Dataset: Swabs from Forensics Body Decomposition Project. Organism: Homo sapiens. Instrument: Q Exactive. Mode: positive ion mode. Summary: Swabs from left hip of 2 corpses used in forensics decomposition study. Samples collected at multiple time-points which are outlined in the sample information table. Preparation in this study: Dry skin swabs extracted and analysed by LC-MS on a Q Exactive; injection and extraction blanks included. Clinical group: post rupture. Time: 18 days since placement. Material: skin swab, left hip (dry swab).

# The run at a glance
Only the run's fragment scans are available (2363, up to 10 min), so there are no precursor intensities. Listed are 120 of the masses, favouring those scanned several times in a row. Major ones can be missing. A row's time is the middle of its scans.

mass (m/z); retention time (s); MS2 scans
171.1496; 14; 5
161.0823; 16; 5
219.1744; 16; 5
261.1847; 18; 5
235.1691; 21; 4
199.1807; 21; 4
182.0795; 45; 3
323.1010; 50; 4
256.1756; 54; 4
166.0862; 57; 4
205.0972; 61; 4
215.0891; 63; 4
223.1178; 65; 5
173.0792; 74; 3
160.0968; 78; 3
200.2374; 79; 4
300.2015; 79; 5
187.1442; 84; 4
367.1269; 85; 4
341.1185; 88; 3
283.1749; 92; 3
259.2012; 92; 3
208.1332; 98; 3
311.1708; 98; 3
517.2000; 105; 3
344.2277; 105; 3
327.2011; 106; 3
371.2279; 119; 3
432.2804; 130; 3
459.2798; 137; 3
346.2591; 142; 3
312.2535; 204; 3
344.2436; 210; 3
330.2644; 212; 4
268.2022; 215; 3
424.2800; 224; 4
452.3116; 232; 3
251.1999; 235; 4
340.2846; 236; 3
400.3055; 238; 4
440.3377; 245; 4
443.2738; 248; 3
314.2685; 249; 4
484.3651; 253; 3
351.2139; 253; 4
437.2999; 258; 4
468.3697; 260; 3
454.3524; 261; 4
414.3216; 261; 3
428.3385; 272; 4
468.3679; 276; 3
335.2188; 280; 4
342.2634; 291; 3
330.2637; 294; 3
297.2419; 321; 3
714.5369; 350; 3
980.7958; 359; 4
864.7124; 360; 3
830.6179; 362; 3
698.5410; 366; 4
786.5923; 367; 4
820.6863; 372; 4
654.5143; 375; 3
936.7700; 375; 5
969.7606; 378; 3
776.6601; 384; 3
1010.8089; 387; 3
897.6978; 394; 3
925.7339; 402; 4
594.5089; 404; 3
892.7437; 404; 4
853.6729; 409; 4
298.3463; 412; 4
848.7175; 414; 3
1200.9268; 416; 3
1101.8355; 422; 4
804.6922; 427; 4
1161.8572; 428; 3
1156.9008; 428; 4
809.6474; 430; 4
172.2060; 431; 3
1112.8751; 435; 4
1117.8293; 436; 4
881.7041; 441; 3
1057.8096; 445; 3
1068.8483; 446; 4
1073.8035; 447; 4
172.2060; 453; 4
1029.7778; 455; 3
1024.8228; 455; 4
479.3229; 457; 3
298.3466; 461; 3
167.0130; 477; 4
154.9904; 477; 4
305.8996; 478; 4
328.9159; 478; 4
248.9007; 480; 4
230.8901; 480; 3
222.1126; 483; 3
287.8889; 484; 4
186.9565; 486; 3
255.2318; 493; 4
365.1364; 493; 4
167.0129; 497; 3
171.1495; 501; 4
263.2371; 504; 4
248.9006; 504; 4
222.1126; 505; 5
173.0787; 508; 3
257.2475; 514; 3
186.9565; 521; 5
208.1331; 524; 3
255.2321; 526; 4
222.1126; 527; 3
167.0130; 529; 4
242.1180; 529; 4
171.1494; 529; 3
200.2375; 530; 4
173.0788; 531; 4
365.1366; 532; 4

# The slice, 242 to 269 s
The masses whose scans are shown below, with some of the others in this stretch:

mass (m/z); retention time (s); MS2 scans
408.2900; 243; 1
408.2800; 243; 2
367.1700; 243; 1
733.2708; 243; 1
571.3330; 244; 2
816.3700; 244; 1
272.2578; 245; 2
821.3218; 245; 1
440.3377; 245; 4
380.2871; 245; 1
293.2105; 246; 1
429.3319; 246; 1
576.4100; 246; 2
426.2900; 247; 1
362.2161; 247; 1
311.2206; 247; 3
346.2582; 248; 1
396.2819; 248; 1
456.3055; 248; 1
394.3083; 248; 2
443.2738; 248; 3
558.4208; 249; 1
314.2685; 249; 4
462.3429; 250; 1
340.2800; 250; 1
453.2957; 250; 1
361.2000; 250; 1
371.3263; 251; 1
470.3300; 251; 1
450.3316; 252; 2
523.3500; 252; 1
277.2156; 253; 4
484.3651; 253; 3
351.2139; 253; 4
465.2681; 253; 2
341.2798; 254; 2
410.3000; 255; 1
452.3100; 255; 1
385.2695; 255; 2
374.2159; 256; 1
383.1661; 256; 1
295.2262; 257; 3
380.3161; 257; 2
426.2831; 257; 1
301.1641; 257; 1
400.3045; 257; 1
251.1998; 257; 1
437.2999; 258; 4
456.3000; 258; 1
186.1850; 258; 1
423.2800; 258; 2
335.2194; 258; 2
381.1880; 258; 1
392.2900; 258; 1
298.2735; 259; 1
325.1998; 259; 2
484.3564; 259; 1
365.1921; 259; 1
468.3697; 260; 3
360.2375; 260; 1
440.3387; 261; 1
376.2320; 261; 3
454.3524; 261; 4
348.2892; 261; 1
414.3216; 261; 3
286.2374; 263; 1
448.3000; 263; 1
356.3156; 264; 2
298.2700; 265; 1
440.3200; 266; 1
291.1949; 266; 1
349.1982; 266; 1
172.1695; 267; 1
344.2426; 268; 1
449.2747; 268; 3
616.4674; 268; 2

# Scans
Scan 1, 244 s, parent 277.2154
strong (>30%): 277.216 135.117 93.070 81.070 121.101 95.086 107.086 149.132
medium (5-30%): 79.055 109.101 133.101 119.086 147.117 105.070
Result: Precursor ion composition C18H29O2+; no structure assigned.
Annotated peaks: 79.055 = C6H7+; 81.070 = C6H9+; 93.070 = C7H9+; 95.086 = C7H11+; 105.070 = C8H9+; 107.086 = C8H11+; 109.101 = C8H13+; 119.086 = C9H11+; 121.101 = C9H13+; 135.117 = C10H15+; 147.117 = C11H15+; 149.132 = C11H17+; 277.216 = precursor

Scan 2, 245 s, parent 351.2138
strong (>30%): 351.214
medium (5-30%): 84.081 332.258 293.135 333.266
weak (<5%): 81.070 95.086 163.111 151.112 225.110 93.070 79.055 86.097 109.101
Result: By mass alone: 109.101 C8H13+, 95.086 C7H11+, 93.070 C7H9+, 86.097 C5H12N+, 84.081 C5H10N+, 81.070 C6H9+, 79.055 C6H7+.

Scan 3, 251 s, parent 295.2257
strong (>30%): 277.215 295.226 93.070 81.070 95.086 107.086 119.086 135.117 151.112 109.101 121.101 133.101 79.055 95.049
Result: The ion is C18H31O3+.
Annotated peaks: 79.055 = C6H7+; 81.070 = C6H9+; 93.070 = C7H9+; 95.049 = C6H7O+; 95.086 = C7H11+; 107.086 = C8H11+; 109.101 = C8H13+; 119.086 = C9H11+; 121.101 = C9H13+; 135.117 = C10H15+; 151.112 = C10H15O+; 277.215 = C18H29O2+; 295.226 = precursor

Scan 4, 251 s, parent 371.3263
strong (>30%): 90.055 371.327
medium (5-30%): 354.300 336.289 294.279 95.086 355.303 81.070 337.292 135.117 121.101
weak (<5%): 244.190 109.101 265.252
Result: The ion is C21H43N2O3+.
Annotated peaks: 81.070 = C6H9+; 90.055 = C3H8NO2+; 95.086 = C7H11+; 109.101 = C8H13+; 121.101 = C9H13+; 135.117 = C10H15+; 244.190 = C13H26NO3+; 265.252 = C18H33O+; 294.279 = C19H36NO+; 336.289 = C21H38NO2+; 354.300 = C21H40NO3+; 371.327 = precursor

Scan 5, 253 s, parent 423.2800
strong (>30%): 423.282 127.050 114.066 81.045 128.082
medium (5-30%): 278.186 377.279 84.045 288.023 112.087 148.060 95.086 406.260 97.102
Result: By mass alone: 128.082 C5H10N3O+, 127.050 C5H7N2O2+, 114.066 C4H8N3O+, 112.087 C5H10N3+, 97.102 C7H13+, 95.086 C7H11+, 84.045 C4H6NO+, 81.045 C4H5N2+.

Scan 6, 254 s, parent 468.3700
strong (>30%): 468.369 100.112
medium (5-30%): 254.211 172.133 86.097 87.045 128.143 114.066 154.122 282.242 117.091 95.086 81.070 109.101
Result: Ranked ion formulas (unconfirmed): C27H50NO5+ 0.71. Top candidate: [M+H]+ of C27H49NO5. Under C27H50NO5+: fragments: 282.242 C17H32NO2+, 254.211 C15H28NO2+, 172.133 C9H18NO2+, 154.122 C9H16NO+, 128.143 C8H18N+, 117.091 C6H13O2+, 109.101 C8H13+, 100.112 C6H14N+, 95.086 C7H11+, 87.045 C4H7O2+, 86.097 C5H12N+, 81.070 C6H9+.

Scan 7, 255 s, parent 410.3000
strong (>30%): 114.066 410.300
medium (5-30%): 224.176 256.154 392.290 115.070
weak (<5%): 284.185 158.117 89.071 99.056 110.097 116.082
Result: Best ion formula, uncertain: C22H40N3O4+. This ion alone may not settle the call.
Annotated peaks: 114.066 = C4H8N3O+; 224.176 = C12H22N3O+; 256.154 = C13H22NO4+; 284.185 = C15H26NO4+; 392.290 = C22H38N3O3+; 410.300 = precursor

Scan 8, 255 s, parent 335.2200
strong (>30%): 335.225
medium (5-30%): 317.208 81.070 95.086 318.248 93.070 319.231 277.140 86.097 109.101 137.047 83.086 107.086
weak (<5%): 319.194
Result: By mass alone: 109.101 C8H13+, 107.086 C8H11+, 95.086 C7H11+, 93.070 C7H9+, 86.097 C5H12N+, 83.086 C6H11+, 81.070 C6H9+.

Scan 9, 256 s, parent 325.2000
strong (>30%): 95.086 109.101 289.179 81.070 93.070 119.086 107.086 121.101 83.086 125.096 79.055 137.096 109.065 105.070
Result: Neutral losses: 2 H2O to 289.179. By mass alone: 121.101 C9H13+, 119.086 C9H11+, 109.101 C8H13+, 109.065 C7H9O+, 107.086 C8H11+, 105.070 C8H9+, 95.086 C7H11+, 93.070 C7H9+, 83.086 C6H11+, 81.070 C6H9+, 79.055 C6H7+.

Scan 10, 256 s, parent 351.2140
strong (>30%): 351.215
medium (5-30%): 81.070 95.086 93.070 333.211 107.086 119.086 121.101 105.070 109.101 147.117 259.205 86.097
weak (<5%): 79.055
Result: By mass alone: 147.117 C11H15+, 121.101 C9H13+, 119.086 C9H11+, 109.101 C8H13+, 107.086 C8H11+, 105.070 C8H9+, 95.086 C7H11+, 93.070 C7H9+, 86.097 C5H12N+, 81.070 C6H9+, 79.055 C6H7+.

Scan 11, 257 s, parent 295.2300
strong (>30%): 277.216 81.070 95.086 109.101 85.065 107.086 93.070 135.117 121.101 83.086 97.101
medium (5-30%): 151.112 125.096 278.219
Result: By mass alone: 95.086 C7H11+, 93.070 C7H9+, 85.065 C5H9O+, 83.086 C6H11+, 81.070 C6H9+.

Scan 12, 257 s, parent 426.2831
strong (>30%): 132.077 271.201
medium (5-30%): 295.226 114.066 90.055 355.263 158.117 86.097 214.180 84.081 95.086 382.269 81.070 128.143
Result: By mass alone: 128.143 C8H18N+, 114.066 C4H8N3O+, 95.086 C7H11+, 90.055 C3H8NO2+, 86.097 C5H12N+, 84.081 C5H10N+, 81.070 C6H9+.

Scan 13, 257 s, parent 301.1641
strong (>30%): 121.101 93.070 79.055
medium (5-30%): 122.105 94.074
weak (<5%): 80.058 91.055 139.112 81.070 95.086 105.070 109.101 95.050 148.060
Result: Likely formula C15H24O6 ([M+H]+, ion C15H25O6+).
Annotated peaks: 79.055 = C6H7+; 91.055 = C7H7+; 93.070 = C7H9+; 121.101 = C9H13+

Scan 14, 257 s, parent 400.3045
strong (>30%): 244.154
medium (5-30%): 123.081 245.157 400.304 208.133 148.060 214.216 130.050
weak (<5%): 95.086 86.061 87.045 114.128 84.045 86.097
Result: Best ion formula, uncertain: C22H42NO5+. This scan alone may not settle the call.
Annotated peaks: 86.061 = C4H8NO+; 95.086 = C7H11+; 123.081 = C8H11O+; 130.050 = C5H8NO3+; 148.060 = C5H10NO4+; 208.133 = C12H18NO2+; 214.216 = C13H28NO+; 244.154 = C12H22NO4+; 400.304 = precursor

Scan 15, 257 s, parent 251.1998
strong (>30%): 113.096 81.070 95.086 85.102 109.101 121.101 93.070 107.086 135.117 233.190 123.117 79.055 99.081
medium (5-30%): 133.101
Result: Neutral losses: H2O to 233.190. By mass alone: 135.117 C10H15+, 123.117 C9H15+, 121.101 C9H13+, 113.096 C7H13O+, 109.101 C8H13+, 107.086 C8H11+, 99.081 C6H11O+, 95.086 C7H11+, 93.070 C7H9+, 85.102 C6H13+, 81.070 C6H9+, 79.055 C6H7+.

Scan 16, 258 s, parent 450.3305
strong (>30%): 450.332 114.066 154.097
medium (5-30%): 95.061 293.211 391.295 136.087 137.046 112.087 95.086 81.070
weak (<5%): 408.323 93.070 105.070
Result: Best ion formula, uncertain: C25H44N3O4+.
Annotated peaks: 81.070 = C6H9+; 93.070 = C7H9+; 95.061 = C5H7N2+; 95.086 = C7H11+; 105.070 = C8H9+; 112.087 = C5H10N3+; 114.066 = C4H8N3O+; 136.087 = C7H10N3+; 154.097 = C7H12N3O+; 293.211 = C18H29O3+; 391.295 = C23H39N2O3+; 408.323 = C23H42N3O3+; 450.332 = precursor

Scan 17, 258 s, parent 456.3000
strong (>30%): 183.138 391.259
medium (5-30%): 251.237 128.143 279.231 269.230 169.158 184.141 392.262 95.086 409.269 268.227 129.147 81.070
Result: By mass alone: 128.143 C8H18N+, 95.086 C7H11+, 81.070 C6H9+.

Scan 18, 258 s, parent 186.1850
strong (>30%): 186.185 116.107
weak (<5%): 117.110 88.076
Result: Likely formula C11H23NO ([M+H]+, ion C11H24NO+). Likely class: Fatty Acyls.
Annotated peaks: 116.107 = C6H14NO+; 186.185 = precursor

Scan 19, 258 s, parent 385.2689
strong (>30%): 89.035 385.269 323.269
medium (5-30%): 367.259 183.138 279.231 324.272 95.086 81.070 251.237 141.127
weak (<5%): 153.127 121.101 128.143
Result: Formula only (level 4): C20H36N2O5, [M+H]+.
Annotated peaks: 81.070 = C6H9+; 89.035 = C2H5N2O2+; 95.086 = C7H11+; 121.101 = C9H13+; 128.143 = C8H18N+; 141.127 = C9H17O+; 153.127 = C10H17O+; 183.138 = C11H19O2+; 251.237 = C17H31O+; 279.231 = C18H31O2+; 323.269 = C19H35N2O2+; 367.259 = C20H35N2O4+; 385.269 = precursor

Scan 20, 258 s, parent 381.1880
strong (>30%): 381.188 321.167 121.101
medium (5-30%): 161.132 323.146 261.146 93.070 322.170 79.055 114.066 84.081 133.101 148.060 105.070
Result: Ranked ion formulas (unconfirmed): C16H25N6O5+ 0.12. Neutral losses: C2H4O2 to 321.167. By mass alone: 161.132 C12H17+, 121.101 C9H13+, 114.066 C4H8N3O+, 105.070 C8H9+, 93.070 C7H9+, 84.081 C5H10N+, 79.055 C6H7+.

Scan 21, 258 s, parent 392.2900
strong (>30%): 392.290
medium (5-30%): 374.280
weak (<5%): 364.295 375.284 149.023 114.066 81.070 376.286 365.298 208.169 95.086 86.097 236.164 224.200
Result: Best ion formula, uncertain: C22H38N3O3+.
Annotated peaks: 81.070 = C6H9+; 86.097 = C5H12N+; 95.086 = C7H11+; 114.066 = C4H8N3O+; 149.023 = C8H5O3+; 208.169 = C13H22NO+; 224.200 = C14H26NO+; 364.295 = C21H38N3O2+; 374.280 = C22H36N3O2+; 392.290 = precursor

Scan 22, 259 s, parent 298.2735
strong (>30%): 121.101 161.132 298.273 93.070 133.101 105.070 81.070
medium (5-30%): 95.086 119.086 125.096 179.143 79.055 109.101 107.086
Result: The ion is C18H36NO2+. This scan alone may not settle the call.
Annotated peaks: 79.055 = C6H7+; 81.070 = C6H9+; 93.070 = C7H9+; 95.086 = C7H11+; 105.070 = C8H9+; 107.086 = C8H11+; 109.101 = C8H13+; 119.086 = C9H11+; 121.101 = C9H13+; 125.096 = C8H13O+; 161.132 = C12H17+; 298.273 = precursor

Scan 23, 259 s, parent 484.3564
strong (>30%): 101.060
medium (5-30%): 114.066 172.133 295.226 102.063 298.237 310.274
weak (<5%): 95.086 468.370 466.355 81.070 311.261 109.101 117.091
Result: By mass alone: 114.066 C4H8N3O+, 101.060 C5H9O2+.

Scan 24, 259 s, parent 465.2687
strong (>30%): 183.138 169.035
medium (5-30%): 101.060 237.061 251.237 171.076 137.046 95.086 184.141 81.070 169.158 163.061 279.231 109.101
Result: Ranked ion formulas (unconfirmed): C23H37N4O6+ 0.13. By mass alone: 171.076 C7H11N2O3+, 109.101 C8H13+, 101.060 C5H9O2+, 95.086 C7H11+, 81.070 C6H9+.

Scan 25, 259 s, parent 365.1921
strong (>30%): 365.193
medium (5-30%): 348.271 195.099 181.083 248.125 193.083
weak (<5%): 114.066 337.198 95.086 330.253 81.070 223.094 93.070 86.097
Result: Neutral losses: CO to 337.198. By mass alone: 114.066 C4H8N3O+, 95.086 C7H11+, 93.070 C7H9+, 86.097 C5H12N+, 81.070 C6H9+.

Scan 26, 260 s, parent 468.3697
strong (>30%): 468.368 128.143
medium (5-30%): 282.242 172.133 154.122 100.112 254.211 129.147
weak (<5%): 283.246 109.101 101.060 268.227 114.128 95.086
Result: Best ion formula, uncertain: C27H50NO5+.
Annotated peaks: 100.112 = C6H14N+; 101.060 = C5H9O2+; 109.101 = C8H13+; 128.143 = C8H18N+; 154.122 = C9H16NO+; 172.133 = C9H18NO2+; 254.211 = C15H28NO2+; 268.227 = C16H30NO2+; 282.242 = C17H32NO2+; 468.368 = precursor

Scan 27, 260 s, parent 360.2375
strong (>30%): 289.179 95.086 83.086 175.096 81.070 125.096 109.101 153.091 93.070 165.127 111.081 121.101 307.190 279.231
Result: Best ion formula, uncertain: C18H34NO6+.
Annotated peaks: 81.070 = C6H9+; 83.086 = C6H11+; 93.070 = C7H9+; 95.086 = C7H11+; 109.101 = C8H13+; 111.081 = C7H11O+; 121.101 = C9H13+; 125.096 = C8H13O+; 153.091 = C9H13O2+; 165.127 = C11H17O+; 175.096 = C8H15O4+; 289.179 = C18H25O3+; 307.190 = C18H27O4+

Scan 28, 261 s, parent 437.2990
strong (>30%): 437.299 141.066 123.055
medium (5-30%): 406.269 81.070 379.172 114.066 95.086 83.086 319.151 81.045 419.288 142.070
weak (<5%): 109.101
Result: By mass alone: 141.066 C6H9N2O2+, 114.066 C4H8N3O+, 109.101 C8H13+, 95.086 C7H11+, 83.086 C6H11+, 81.070 C6H9+, 81.045 C4H5N2+.

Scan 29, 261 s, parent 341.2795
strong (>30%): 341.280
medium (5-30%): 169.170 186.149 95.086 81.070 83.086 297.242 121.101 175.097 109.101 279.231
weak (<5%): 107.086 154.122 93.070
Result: Formula C19H36N2O3 ([M+H]+), rings plus double bonds: 3. No structure assigned.
Annotated peaks: 81.070 = C6H9+; 83.086 = C6H11+; 93.070 = C7H9+; 95.086 = C7H11+; 107.086 = C8H11+; 109.101 = C8H13+; 121.101 = C9H13+; 154.122 = C9H16NO+; 169.170 = C10H21N2+; 186.149 = C10H20NO2+; 279.231 = C18H31O2+; 297.242 = C18H33O3+; 341.280 = precursor

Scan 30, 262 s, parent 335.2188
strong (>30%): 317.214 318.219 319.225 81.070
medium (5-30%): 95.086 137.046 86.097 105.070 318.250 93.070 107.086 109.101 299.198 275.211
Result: Neutral losses: 2 H2O to 299.198. By mass alone: 109.101 C8H13+, 107.086 C8H11+, 105.070 C8H9+, 95.086 C7H11+, 93.070 C7H9+, 86.097 C5H12N+, 81.070 C6H9+.

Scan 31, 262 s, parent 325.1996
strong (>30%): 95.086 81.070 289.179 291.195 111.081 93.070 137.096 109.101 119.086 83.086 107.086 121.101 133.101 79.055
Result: Neutral losses: 2 H2O to 289.179. By mass alone: 121.101 C9H13+, 119.086 C9H11+, 111.081 C7H11O+, 109.101 C8H13+, 107.086 C8H11+, 95.086 C7H11+, 93.070 C7H9+, 83.086 C6H11+, 81.070 C6H9+, 79.055 C6H7+.

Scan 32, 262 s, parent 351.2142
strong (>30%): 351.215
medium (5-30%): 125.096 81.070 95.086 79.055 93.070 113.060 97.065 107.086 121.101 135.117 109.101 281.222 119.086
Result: By mass alone: 135.117 C10H15+, 121.101 C9H13+, 119.086 C9H11+, 113.060 C6H9O2+, 109.101 C8H13+, 107.086 C8H11+, 97.065 C6H9O+, 95.086 C7H11+, 93.070 C7H9+, 81.070 C6H9+, 79.055 C6H7+.

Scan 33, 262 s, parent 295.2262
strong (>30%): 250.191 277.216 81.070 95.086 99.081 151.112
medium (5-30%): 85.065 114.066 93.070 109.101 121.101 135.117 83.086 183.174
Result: The ion is C18H31O3+.
Annotated peaks: 81.070 = C6H9+; 83.086 = C6H11+; 85.065 = C5H9O+; 93.070 = C7H9+; 95.086 = C7H11+; 99.081 = C6H11O+; 109.101 = C8H13+; 121.101 = C9H13+; 135.117 = C10H15+; 151.112 = C10H15O+; 183.174 = C12H23O+; 277.216 = C18H29O2+

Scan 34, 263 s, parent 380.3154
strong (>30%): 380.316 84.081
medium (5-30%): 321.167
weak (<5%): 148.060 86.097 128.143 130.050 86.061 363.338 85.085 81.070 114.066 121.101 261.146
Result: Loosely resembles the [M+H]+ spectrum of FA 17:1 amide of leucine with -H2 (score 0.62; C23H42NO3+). Ranked ion formulas (unconfirmed): C23H42NO3+ 0.66. Top candidate: [M+H]+ of C23H41NO3. Under C23H42NO3+: assigned ions: 130.050 C5H8NO3+, 128.143 C8H18N+, 121.101 C9H13+, 86.097 C5H12N+, 86.061 C4H8NO+, 84.081 C5H10N+, 81.070 C6H9+.

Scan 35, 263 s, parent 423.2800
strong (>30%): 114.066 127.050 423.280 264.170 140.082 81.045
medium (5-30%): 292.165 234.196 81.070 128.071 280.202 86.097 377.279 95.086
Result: By mass alone: 140.082 C6H10N3O+, 127.050 C5H7N2O2+, 114.066 C4H8N3O+, 95.086 C7H11+, 86.097 C5H12N+, 81.070 C6H9+, 81.045 C4H5N2+.

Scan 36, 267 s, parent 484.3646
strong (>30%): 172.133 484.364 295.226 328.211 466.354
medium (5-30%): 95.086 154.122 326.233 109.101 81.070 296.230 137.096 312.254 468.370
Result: Ranked ion formulas (unconfirmed): C27H50NO6+ 0.79. Top candidate: [M+H]+ of C27H49NO6. Under C27H50NO6+: fragments: 466.354 C27H48NO5+, 328.211 C17H30NO5+, 326.233 C18H32NO4+, 312.254 C18H34NO3+, 295.226 C18H31O3+, 172.133 C9H18NO2+, 154.122 C9H16NO+, 137.096 C9H13O+, 109.101 C8H13+, 95.086 C7H11+, 81.070 C6H9+. Neutral losses: H2O to 466.354.

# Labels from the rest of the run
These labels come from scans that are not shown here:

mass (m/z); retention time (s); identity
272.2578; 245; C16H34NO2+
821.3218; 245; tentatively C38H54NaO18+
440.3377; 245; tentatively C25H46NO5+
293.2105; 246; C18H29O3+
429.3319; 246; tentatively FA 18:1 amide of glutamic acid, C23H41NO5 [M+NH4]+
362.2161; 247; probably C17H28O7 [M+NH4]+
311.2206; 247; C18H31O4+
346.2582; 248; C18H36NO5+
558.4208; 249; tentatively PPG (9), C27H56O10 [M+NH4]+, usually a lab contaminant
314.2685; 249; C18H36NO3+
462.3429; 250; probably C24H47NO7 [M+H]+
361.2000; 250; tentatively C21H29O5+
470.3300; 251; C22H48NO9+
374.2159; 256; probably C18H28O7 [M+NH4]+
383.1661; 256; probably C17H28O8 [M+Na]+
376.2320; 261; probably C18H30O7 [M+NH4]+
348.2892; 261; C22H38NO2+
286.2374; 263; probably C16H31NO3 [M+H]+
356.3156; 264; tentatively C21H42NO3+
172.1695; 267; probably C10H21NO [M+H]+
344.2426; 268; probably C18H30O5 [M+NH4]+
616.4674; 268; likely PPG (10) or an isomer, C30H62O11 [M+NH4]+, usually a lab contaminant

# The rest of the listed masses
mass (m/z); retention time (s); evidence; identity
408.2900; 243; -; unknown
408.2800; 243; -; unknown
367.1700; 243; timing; probably [M+Na]+ of the molecule that gives 362.2161 (C17H28O7)
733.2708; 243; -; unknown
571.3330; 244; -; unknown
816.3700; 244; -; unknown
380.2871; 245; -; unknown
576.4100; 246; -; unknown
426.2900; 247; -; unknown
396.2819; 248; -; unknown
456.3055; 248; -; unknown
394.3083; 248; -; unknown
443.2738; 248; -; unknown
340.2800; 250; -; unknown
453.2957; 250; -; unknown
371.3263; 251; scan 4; C21H43N2O3+
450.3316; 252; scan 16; tentatively C25H44N3O4+
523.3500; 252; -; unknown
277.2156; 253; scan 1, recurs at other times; C18H29O2+ (perhaps background, or a peak's tail)
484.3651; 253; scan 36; unknown
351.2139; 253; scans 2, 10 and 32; unknown
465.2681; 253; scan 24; unknown
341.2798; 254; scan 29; probably C19H36N2O3 [M+H]+
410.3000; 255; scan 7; tentatively C22H40N3O4+
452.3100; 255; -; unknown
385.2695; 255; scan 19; probably C20H36N2O5 [M+H]+
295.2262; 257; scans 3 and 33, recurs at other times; C18H31O3+ (perhaps background, or a peak's tail)
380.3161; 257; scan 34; unknown
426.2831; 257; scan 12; unknown
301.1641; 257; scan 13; probably C15H24O6 [M+H]+
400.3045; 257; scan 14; tentatively C22H42NO5+
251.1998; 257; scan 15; unknown
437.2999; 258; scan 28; unknown
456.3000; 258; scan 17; unknown
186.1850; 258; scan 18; probably C11H23NO [M+H]+
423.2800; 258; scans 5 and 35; unknown
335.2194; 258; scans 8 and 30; unknown
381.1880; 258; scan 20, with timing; probably [M+Na]+ of the molecule that gives 376.2320 (C18H30O7)
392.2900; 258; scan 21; tentatively C22H38N3O3+
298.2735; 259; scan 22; probably C18H36NO2+
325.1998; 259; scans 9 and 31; unknown
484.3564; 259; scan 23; unknown
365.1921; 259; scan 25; unknown
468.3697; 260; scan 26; tentatively C27H50NO5+
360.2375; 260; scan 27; tentatively C18H34NO6+
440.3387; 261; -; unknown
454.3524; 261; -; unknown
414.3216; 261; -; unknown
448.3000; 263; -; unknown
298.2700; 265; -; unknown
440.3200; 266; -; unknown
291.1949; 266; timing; probably [M+H-2H2O]+ of the molecule that gives 344.2426 (C18H30O5)
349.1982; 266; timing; probably [M+Na]+ of the molecule that gives 344.2426 (C18H30O5)
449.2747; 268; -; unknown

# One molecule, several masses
- At 247 s, 2 masses probably come from one molecule, C17H28O7: 362.2161 [M+NH4]+ and 367.1700 [M+Na]+.
- At 261 s, 2 masses probably come from one molecule, C18H30O7: 376.2320 [M+NH4]+ and 381.1880 [M+Na]+.
- At 268 s, 3 masses probably come from one molecule, C18H30O5: 344.2426 [M+NH4]+, 349.1982 [M+Na]+ and 291.1949 [M+H-2H2O]+.